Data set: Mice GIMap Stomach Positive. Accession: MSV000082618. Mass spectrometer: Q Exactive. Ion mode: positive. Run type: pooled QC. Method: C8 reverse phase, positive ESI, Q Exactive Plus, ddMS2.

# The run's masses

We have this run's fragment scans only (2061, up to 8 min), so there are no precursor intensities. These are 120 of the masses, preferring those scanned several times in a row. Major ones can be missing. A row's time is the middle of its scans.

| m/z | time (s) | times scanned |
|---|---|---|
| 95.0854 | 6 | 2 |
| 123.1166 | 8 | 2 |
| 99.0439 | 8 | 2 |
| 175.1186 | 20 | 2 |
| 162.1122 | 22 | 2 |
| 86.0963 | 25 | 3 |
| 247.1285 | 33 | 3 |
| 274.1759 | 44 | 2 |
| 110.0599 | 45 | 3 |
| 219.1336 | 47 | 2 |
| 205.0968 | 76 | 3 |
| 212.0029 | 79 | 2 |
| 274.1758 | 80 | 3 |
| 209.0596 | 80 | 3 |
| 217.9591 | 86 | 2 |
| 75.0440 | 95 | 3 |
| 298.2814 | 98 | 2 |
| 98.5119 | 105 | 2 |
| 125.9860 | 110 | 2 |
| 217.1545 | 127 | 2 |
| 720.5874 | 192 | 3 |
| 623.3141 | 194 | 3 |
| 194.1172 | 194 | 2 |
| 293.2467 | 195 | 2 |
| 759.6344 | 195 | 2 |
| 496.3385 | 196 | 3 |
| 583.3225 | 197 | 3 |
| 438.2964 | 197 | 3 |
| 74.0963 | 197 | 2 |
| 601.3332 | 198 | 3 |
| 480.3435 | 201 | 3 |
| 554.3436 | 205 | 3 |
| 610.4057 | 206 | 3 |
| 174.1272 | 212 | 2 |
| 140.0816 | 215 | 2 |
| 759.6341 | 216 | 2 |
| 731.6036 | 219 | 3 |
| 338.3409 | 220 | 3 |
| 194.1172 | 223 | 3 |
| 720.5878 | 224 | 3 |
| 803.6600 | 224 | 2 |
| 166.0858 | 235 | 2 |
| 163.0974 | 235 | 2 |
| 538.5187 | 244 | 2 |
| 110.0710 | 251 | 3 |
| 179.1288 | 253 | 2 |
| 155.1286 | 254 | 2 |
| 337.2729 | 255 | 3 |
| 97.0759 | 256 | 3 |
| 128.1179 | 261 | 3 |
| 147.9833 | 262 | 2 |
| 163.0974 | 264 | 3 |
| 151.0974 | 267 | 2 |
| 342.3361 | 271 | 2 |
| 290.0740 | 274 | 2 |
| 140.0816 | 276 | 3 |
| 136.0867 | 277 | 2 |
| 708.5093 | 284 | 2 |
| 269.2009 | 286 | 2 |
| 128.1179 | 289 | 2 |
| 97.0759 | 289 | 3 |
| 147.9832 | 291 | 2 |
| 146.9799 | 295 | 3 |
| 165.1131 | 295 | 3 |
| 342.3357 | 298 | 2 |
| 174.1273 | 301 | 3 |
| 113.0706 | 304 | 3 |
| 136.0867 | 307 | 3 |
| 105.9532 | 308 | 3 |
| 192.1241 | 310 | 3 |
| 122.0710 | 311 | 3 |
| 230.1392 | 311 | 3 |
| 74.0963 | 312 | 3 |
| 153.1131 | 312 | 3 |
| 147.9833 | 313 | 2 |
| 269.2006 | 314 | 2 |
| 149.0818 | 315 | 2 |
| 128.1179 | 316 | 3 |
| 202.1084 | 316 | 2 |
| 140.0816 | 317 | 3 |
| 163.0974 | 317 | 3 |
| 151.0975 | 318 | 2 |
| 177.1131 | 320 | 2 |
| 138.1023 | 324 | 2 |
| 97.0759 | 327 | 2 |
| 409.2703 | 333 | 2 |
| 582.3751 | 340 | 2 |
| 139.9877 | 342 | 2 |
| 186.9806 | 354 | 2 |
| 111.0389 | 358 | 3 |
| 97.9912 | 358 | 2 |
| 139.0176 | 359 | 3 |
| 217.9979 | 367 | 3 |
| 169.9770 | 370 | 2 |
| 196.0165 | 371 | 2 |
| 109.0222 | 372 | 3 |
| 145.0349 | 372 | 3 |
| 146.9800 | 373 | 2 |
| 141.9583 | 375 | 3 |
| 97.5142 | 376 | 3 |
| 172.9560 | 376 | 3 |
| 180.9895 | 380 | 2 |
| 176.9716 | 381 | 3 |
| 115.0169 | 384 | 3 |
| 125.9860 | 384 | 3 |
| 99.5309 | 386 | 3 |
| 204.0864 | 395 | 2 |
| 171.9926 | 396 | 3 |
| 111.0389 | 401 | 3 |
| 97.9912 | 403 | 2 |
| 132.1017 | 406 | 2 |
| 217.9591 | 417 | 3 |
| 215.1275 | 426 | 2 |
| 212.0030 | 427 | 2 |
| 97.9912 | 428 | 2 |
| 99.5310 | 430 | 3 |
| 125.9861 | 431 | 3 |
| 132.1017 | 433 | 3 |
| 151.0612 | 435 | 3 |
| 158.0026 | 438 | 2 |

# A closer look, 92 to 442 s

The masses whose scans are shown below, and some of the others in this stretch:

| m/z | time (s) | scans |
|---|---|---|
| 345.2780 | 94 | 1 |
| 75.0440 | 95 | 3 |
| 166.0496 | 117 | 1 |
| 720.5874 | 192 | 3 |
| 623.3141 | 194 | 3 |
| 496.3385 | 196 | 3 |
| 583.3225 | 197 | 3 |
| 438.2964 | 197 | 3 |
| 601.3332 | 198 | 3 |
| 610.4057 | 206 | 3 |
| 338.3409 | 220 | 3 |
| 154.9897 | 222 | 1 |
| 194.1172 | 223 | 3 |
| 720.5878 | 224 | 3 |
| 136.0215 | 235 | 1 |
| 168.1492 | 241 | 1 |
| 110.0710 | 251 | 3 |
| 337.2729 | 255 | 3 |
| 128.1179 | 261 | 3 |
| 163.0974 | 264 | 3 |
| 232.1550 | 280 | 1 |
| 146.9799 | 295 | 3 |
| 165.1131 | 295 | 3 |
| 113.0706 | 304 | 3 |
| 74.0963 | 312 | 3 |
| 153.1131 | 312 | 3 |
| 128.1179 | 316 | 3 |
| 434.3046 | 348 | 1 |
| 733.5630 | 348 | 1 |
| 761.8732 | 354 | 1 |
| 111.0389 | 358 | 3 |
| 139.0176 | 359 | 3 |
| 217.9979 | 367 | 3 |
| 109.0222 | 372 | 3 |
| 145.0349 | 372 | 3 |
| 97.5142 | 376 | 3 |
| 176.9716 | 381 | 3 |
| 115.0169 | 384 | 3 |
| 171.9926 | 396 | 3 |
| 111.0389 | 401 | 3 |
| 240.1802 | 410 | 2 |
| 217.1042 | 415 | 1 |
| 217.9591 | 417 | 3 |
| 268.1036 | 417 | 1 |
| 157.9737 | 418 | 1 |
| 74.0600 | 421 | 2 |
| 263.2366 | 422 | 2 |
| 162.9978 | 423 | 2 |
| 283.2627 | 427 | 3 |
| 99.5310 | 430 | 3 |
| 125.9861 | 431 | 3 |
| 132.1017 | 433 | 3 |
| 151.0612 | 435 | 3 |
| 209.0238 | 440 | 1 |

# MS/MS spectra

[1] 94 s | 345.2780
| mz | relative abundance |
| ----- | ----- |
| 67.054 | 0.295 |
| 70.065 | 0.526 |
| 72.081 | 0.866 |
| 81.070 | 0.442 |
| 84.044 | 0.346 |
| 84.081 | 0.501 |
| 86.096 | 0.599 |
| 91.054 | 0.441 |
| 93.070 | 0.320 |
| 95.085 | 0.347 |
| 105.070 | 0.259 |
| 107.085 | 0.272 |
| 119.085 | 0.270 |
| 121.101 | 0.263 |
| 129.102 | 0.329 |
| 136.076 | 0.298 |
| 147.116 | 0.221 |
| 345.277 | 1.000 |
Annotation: Small ions: 147.116 C11H15+, 136.076 C8H10NO+, 129.102 C6H13N2O+, 121.101 C9H13+, 119.085 C9H11+, 107.085 C8H11+, 105.070 C8H9+, 95.085 C7H11+, 93.070 C7H9+, 91.054 C7H7+, 86.096 C5H12N+, 84.081 C5H10N+, 84.044 C4H6NO+, 81.070 C6H9+, 72.081 C4H10N+, 70.065 C4H8N+, 67.054 C5H7+. Possible markers: 136.076 (tyrosine immonium), 91.054 (benzyl or tropylium), 86.096 (leucine or isoleucine immonium).

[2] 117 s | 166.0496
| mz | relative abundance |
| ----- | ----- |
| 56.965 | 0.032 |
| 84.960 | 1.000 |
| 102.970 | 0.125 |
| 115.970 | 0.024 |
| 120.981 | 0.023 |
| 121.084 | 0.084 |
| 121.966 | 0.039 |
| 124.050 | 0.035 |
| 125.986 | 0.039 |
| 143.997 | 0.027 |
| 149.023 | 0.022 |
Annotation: Tentative composition C8H8NO3+. Another ion of the same compound would help confirm this. Some main peaks are unassigned, so the spectrum may be mixed.

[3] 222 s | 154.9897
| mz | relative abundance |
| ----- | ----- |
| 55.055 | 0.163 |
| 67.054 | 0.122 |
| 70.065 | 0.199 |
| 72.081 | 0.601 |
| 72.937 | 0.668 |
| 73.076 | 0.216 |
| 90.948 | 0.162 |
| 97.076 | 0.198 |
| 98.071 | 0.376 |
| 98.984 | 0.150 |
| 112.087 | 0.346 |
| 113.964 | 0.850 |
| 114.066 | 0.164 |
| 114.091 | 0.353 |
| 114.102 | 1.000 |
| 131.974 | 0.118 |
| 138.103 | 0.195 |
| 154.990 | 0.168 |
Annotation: Not annotated.

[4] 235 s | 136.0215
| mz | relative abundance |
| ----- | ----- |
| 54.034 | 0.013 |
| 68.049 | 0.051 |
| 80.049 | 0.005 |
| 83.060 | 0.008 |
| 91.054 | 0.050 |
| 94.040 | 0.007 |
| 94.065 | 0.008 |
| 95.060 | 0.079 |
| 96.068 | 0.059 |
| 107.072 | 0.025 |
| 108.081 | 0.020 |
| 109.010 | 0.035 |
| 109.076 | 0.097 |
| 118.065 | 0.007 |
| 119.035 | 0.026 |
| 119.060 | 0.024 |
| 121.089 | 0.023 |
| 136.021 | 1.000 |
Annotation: Tentative composition C7H6NS+. The call may need more than this one scan.

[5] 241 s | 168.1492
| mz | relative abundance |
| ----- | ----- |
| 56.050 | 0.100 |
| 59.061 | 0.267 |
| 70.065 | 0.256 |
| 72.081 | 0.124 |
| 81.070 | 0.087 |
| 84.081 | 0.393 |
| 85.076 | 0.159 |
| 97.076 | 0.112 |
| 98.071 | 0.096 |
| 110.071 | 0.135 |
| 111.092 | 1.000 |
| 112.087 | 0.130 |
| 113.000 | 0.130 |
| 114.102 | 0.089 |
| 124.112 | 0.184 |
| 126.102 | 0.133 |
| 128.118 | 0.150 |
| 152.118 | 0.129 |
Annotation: C9H18N3+; most likely C9H17N3 as [M+H]+. No structure assigned.
Fragment ions:
- 152.118 C8H14N3+ (loss of CH4)
- 128.118 C6H14N3+ (loss of C3H4)
- 126.102 C6H12N3+ (loss of C3H6)
- 124.112 C8H14N+ (loss of CH4N2)
- 114.102 C5H12N3+ (loss of C4H6)
- 112.087 C5H10N3+ (loss of C4H8)
- 111.092 C6H11N2+ (loss of C3H7N)
- 110.071 C5H8N3+ (loss of C4H10)
- 98.071 C4H8N3+ (loss of C5H10)
- 97.076 C5H9N2+ (loss of C4H9N)
- 85.076 C4H9N2+ (loss of C5H9N)
- 84.081 C5H10N+ (loss of C4H8N2)
- 81.070 C6H9+ (loss of C3H9N3)
- 72.081 C4H10N+ (loss of C5H8N2)
- 70.065 C4H8N+ (loss of C5H10N2)
- 59.061 C2H7N2+
- 56.050 C3H6N+

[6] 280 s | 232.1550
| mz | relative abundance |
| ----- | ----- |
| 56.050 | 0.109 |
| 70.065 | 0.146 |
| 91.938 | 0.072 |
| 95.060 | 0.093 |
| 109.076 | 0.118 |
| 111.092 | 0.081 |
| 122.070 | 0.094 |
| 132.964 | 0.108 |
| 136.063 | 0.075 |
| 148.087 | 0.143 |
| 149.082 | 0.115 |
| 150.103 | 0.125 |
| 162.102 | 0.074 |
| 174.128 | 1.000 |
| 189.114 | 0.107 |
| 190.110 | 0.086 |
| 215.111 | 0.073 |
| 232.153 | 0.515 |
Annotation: Formula candidates: C12H18N5+ 0.52. If C12H18N5+: assigned product ions: 189.114 C10H13N4+, 162.102 C9H12N3+, 150.103 C8H12N3+, 149.082 C7H9N4+, 148.087 C8H10N3+, 122.070 C6H8N3+, 111.092 C6H11N2+, 109.076 C6H9N2+, 95.060 C5H7N2+, 70.065 C4H8N+, 56.050 C3H6N+.

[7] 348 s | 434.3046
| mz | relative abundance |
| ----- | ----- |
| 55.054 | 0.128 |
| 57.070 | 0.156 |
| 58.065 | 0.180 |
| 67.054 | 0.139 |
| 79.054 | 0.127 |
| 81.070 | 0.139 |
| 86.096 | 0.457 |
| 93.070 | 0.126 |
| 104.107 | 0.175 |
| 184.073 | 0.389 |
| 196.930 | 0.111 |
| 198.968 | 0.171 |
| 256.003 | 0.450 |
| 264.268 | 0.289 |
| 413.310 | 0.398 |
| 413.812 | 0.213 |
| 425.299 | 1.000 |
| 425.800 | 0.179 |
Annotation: Small ions: 104.107 C5H14NO+, 93.070 C7H9+, 86.096 C5H12N+, 81.070 C6H9+, 79.054 C6H7+, 67.054 C5H7+, 58.065 C3H8N+, 57.070 C4H9+, 55.054 C4H7+. Possible markers: 104.107 (choline).

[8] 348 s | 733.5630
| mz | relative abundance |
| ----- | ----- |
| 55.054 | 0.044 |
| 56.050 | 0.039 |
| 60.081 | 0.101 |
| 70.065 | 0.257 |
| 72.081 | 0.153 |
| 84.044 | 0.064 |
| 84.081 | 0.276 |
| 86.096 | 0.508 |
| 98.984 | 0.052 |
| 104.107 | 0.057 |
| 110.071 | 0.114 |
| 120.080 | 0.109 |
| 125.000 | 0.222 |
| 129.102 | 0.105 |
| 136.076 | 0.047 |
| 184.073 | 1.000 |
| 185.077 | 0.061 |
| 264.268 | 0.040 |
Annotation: Small ions: 120.080 C8H10N+, 110.071 C5H8N3+, 104.107 C5H14NO+, 86.096 C5H12N+, 84.081 C5H10N+, 84.044 C4H6NO+, 72.081 C4H10N+, 70.065 C4H8N+, 60.081 C3H10N+. Possible markers: 84.081 (lysine or pipecolate immonium), 70.065 (proline immonium).

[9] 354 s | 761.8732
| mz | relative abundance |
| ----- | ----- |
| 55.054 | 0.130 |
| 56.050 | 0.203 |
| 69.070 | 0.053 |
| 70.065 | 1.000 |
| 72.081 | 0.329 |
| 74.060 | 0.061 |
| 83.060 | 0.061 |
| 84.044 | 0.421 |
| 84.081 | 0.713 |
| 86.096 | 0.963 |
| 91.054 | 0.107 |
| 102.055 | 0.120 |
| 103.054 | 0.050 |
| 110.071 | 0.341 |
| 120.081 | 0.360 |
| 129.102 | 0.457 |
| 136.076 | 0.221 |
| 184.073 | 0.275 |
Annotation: Small ions: 136.076 C8H10NO+, 129.102 C6H13N2O+, 120.081 C8H10N+, 110.071 C5H8N3+, 103.054 C8H7+, 102.055 C4H8NO2+, 91.054 C7H7+, 86.096 C5H12N+, 84.081 C5H10N+, 84.044 C4H6NO+, 83.060 C4H7N2+, 74.060 C3H8NO+, 72.081 C4H10N+, 70.065 C4H8N+, 69.070 C5H9+, 56.050 C3H6N+, 55.054 C4H7+. Possible markers: 136.076 (tyrosine immonium), 120.081 (phenylalanine immonium), 110.071 (histidine immonium).

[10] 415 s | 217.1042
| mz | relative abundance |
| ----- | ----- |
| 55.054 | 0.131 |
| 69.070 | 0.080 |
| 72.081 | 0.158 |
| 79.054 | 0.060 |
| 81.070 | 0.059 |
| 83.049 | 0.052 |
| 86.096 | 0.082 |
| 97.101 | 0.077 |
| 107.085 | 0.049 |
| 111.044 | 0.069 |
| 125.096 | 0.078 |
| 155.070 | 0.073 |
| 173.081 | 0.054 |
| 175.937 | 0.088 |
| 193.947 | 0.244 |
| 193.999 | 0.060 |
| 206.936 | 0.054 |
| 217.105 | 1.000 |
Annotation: Small ions: 107.085 C8H11+, 86.096 C5H12N+, 81.070 C6H9+, 79.054 C6H7+, 72.081 C4H10N+, 55.054 C4H7+. Possible markers: 86.096 (leucine or isoleucine immonium).

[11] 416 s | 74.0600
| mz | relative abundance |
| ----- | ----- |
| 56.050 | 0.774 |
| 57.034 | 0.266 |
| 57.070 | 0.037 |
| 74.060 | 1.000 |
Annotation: [M+H]+ of C3H7NO; best candidate, uncertain: Aminoacetone, CC(=O)CN.
Fragment ions:
- 74.060 C3H8NO+ (precursor)
- 57.034 C3H5O+ (loss of NH3)
- 56.050 C3H6N+ (loss of H2O)
Chance of each structure for C3H7NO [M+H]+:
- 0.52 Aminoacetone, CC(=O)CN
- 0.48 other

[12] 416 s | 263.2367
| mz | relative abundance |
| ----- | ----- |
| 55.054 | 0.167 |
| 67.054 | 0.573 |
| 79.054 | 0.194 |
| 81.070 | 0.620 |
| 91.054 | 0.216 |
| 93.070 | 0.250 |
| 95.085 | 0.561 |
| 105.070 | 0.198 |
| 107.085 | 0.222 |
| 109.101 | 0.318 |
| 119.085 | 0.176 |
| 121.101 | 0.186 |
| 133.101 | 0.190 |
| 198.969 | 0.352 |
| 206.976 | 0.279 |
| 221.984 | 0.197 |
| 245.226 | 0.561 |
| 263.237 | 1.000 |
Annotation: The ion is C18H31O+. Likely class: Fatty Acyls.
Fragment ions:
- 263.237 C18H31O+ (precursor)
- 245.226 C18H29+ (loss of H2O)
- 133.101 C10H13+
- 121.101 C9H13+
- 119.085 C9H11+
- 109.101 C8H13+
- 107.085 C8H11+
- 105.070 C8H9+
- 95.085 C7H11+
- 93.070 C7H9+
- 91.054 C7H7+
- 81.070 C6H9+
- 79.054 C6H7+
- 67.054 C5H7+
- 55.054 C4H7+

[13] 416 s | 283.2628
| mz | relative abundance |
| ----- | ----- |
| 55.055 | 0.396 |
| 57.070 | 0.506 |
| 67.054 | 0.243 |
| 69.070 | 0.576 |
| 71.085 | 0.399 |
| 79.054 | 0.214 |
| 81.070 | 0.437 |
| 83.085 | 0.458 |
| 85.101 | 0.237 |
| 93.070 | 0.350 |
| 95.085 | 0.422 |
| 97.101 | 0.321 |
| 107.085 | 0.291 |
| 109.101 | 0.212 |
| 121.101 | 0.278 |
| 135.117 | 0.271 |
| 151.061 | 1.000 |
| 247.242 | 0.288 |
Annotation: The ion is C18H35O2+. Likely class: Fatty Acyls.
Fragment ions:
- 247.242 C18H31+ (loss of 2 H2O)
- 135.117 C10H15+
- 121.101 C9H13+
- 109.101 C8H13+
- 107.085 C8H11+
- 97.101 C7H13+
- 95.085 C7H11+
- 93.070 C7H9+
- 85.101 C6H13+
- 83.085 C6H11+
- 81.070 C6H9+
- 79.054 C6H7+
- 71.085 C5H11+
- 69.070 C5H9+
- 67.054 C5H7+
- 57.070 C4H9+
- 55.055 C4H7+

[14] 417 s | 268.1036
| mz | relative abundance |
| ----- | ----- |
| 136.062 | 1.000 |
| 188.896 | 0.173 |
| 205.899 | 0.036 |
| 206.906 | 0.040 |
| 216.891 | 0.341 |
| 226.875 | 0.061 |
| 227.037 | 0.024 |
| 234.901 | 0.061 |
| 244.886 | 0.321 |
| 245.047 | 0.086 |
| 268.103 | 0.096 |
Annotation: Likely Adenosine, Nc1ncnc2c1ncn2C1OC(CO)C(O)C1O or a close isomer (C10H13N5O4, [M+H]+). Likely class: Purine nucleosides.
Fragment ions:
- 268.103 C10H14N5O4+ (precursor)
- 136.062 C5H6N5+
Chance of each structure for C10H13N5O4 [M+H]+:
- 0.39 Adenosine, Nc1ncnc2c1ncn2C1OC(CO)C(O)C1O
- 0.61 other

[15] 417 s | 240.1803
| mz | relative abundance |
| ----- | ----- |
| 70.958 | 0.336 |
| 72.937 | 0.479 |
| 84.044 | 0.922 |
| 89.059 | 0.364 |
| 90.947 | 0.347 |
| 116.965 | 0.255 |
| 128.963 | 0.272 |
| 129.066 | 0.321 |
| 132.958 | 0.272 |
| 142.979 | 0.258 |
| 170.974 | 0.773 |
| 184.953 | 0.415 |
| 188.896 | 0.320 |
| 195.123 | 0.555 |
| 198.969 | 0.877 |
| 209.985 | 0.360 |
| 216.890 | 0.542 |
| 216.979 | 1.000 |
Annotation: Tentative composition C10H26NO5+. The call may need more than this one scan. Some main peaks are unassigned, so the spectrum may be mixed.

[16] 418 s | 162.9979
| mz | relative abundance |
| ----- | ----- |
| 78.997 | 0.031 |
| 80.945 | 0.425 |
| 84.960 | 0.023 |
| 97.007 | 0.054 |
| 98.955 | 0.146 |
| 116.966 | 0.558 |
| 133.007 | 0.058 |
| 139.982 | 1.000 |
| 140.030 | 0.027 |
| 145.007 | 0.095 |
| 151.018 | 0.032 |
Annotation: Likely inorganic or metal-containing ion. This scan alone may not settle the call.

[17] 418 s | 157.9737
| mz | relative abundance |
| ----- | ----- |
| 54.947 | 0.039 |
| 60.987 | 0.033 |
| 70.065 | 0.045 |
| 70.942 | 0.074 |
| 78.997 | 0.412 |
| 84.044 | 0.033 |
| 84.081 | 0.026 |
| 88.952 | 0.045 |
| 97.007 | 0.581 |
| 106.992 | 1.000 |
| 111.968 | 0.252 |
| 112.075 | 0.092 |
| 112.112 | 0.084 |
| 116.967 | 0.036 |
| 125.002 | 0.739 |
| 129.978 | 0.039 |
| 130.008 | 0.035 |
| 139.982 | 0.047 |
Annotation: Neutral losses: CH2O2 to 111.968.

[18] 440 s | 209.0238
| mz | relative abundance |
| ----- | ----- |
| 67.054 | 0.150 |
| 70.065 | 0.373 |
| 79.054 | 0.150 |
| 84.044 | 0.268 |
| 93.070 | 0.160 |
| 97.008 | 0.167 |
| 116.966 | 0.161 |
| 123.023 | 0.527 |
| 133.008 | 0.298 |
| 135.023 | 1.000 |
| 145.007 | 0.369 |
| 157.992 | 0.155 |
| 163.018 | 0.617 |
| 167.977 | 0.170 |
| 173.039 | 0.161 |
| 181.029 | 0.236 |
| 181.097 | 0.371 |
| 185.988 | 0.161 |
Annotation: Neutral losses: CH2O2 to 163.018, CH2O2 + H2O to 145.007, C2H2O3 to 135.023, C3H2O3 to 123.023. Small ions: 84.044 C4H6NO+, 70.065 C4H8N+. Possible markers: 84.044 (glutamate or glutamine fragment), 70.065 (proline immonium).

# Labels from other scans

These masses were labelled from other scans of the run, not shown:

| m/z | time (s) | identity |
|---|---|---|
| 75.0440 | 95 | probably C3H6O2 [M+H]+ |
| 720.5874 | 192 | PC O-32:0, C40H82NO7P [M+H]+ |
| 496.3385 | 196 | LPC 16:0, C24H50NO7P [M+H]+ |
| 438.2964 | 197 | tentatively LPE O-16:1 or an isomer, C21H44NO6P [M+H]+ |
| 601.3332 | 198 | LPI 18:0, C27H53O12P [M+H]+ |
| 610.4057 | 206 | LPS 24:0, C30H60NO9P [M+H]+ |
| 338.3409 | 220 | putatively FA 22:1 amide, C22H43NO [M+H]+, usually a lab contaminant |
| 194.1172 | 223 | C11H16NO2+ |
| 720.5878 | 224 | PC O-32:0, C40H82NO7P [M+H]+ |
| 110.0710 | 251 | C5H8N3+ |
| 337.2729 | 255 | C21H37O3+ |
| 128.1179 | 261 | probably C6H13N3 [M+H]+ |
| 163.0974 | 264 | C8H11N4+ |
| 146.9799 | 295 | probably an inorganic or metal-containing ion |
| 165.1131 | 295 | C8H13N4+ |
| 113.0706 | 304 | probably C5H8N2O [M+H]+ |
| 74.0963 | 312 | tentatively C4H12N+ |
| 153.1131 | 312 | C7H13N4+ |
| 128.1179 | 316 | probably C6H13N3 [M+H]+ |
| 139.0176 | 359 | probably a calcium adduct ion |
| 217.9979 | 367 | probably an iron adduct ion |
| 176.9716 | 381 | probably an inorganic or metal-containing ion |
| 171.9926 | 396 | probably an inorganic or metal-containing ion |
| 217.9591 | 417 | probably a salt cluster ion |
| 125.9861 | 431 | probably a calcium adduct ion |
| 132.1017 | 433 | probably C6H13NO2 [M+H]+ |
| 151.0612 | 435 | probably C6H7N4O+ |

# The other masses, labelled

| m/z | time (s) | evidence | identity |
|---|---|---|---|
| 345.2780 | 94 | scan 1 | unlabelled |
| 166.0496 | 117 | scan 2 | tentatively C8H8NO3+ (the spectrum may be mixed) |
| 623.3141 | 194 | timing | probably [M+Na]+ of the molecule that gives 601.3332 (LPI 18:0) |
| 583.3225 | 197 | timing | probably [M+H-H2O]+ of the molecule that gives 601.3332 (LPI 18:0) |
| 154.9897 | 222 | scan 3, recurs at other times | unlabelled (perhaps background, or a peak's tail) |
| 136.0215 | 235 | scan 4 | tentatively C7H6NS+ |
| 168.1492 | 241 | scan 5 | probably C9H17N3 [M+H]+ |
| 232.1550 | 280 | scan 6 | unlabelled |
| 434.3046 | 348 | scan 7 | unlabelled |
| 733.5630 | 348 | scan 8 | unlabelled |
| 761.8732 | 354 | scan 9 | unlabelled |
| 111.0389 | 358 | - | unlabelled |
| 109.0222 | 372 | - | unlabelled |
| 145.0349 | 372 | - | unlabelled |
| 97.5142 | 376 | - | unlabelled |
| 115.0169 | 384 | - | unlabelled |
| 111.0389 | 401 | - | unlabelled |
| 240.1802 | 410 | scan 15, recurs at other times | tentatively C10H26NO5+ (the spectrum may be mixed) (perhaps background, or a peak's tail) |
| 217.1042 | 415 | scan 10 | unlabelled |
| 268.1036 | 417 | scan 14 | likely Adenosine or an isomer, C10H13N5O4 [M+H]+ |
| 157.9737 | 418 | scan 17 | unlabelled |
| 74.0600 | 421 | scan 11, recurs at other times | tentatively Aminoacetone, C3H7NO [M+H]+ (perhaps background, or a peak's tail) |
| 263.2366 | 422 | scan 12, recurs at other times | C18H31O+ (perhaps background, or a peak's tail) |
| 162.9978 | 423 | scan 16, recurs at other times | probably an inorganic or metal-containing ion (perhaps background, or a peak's tail) |
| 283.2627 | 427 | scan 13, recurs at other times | C18H35O2+ (perhaps background, or a peak's tail) |
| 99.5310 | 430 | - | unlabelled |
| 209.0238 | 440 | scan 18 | unlabelled |

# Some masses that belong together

- At 198 s, 3 masses probably come from one molecule, LPI 18:0 (C27H53O12P): 601.3332 [M+H]+, 623.3141 [M+Na]+ and 583.3225 [M+H-H2O]+.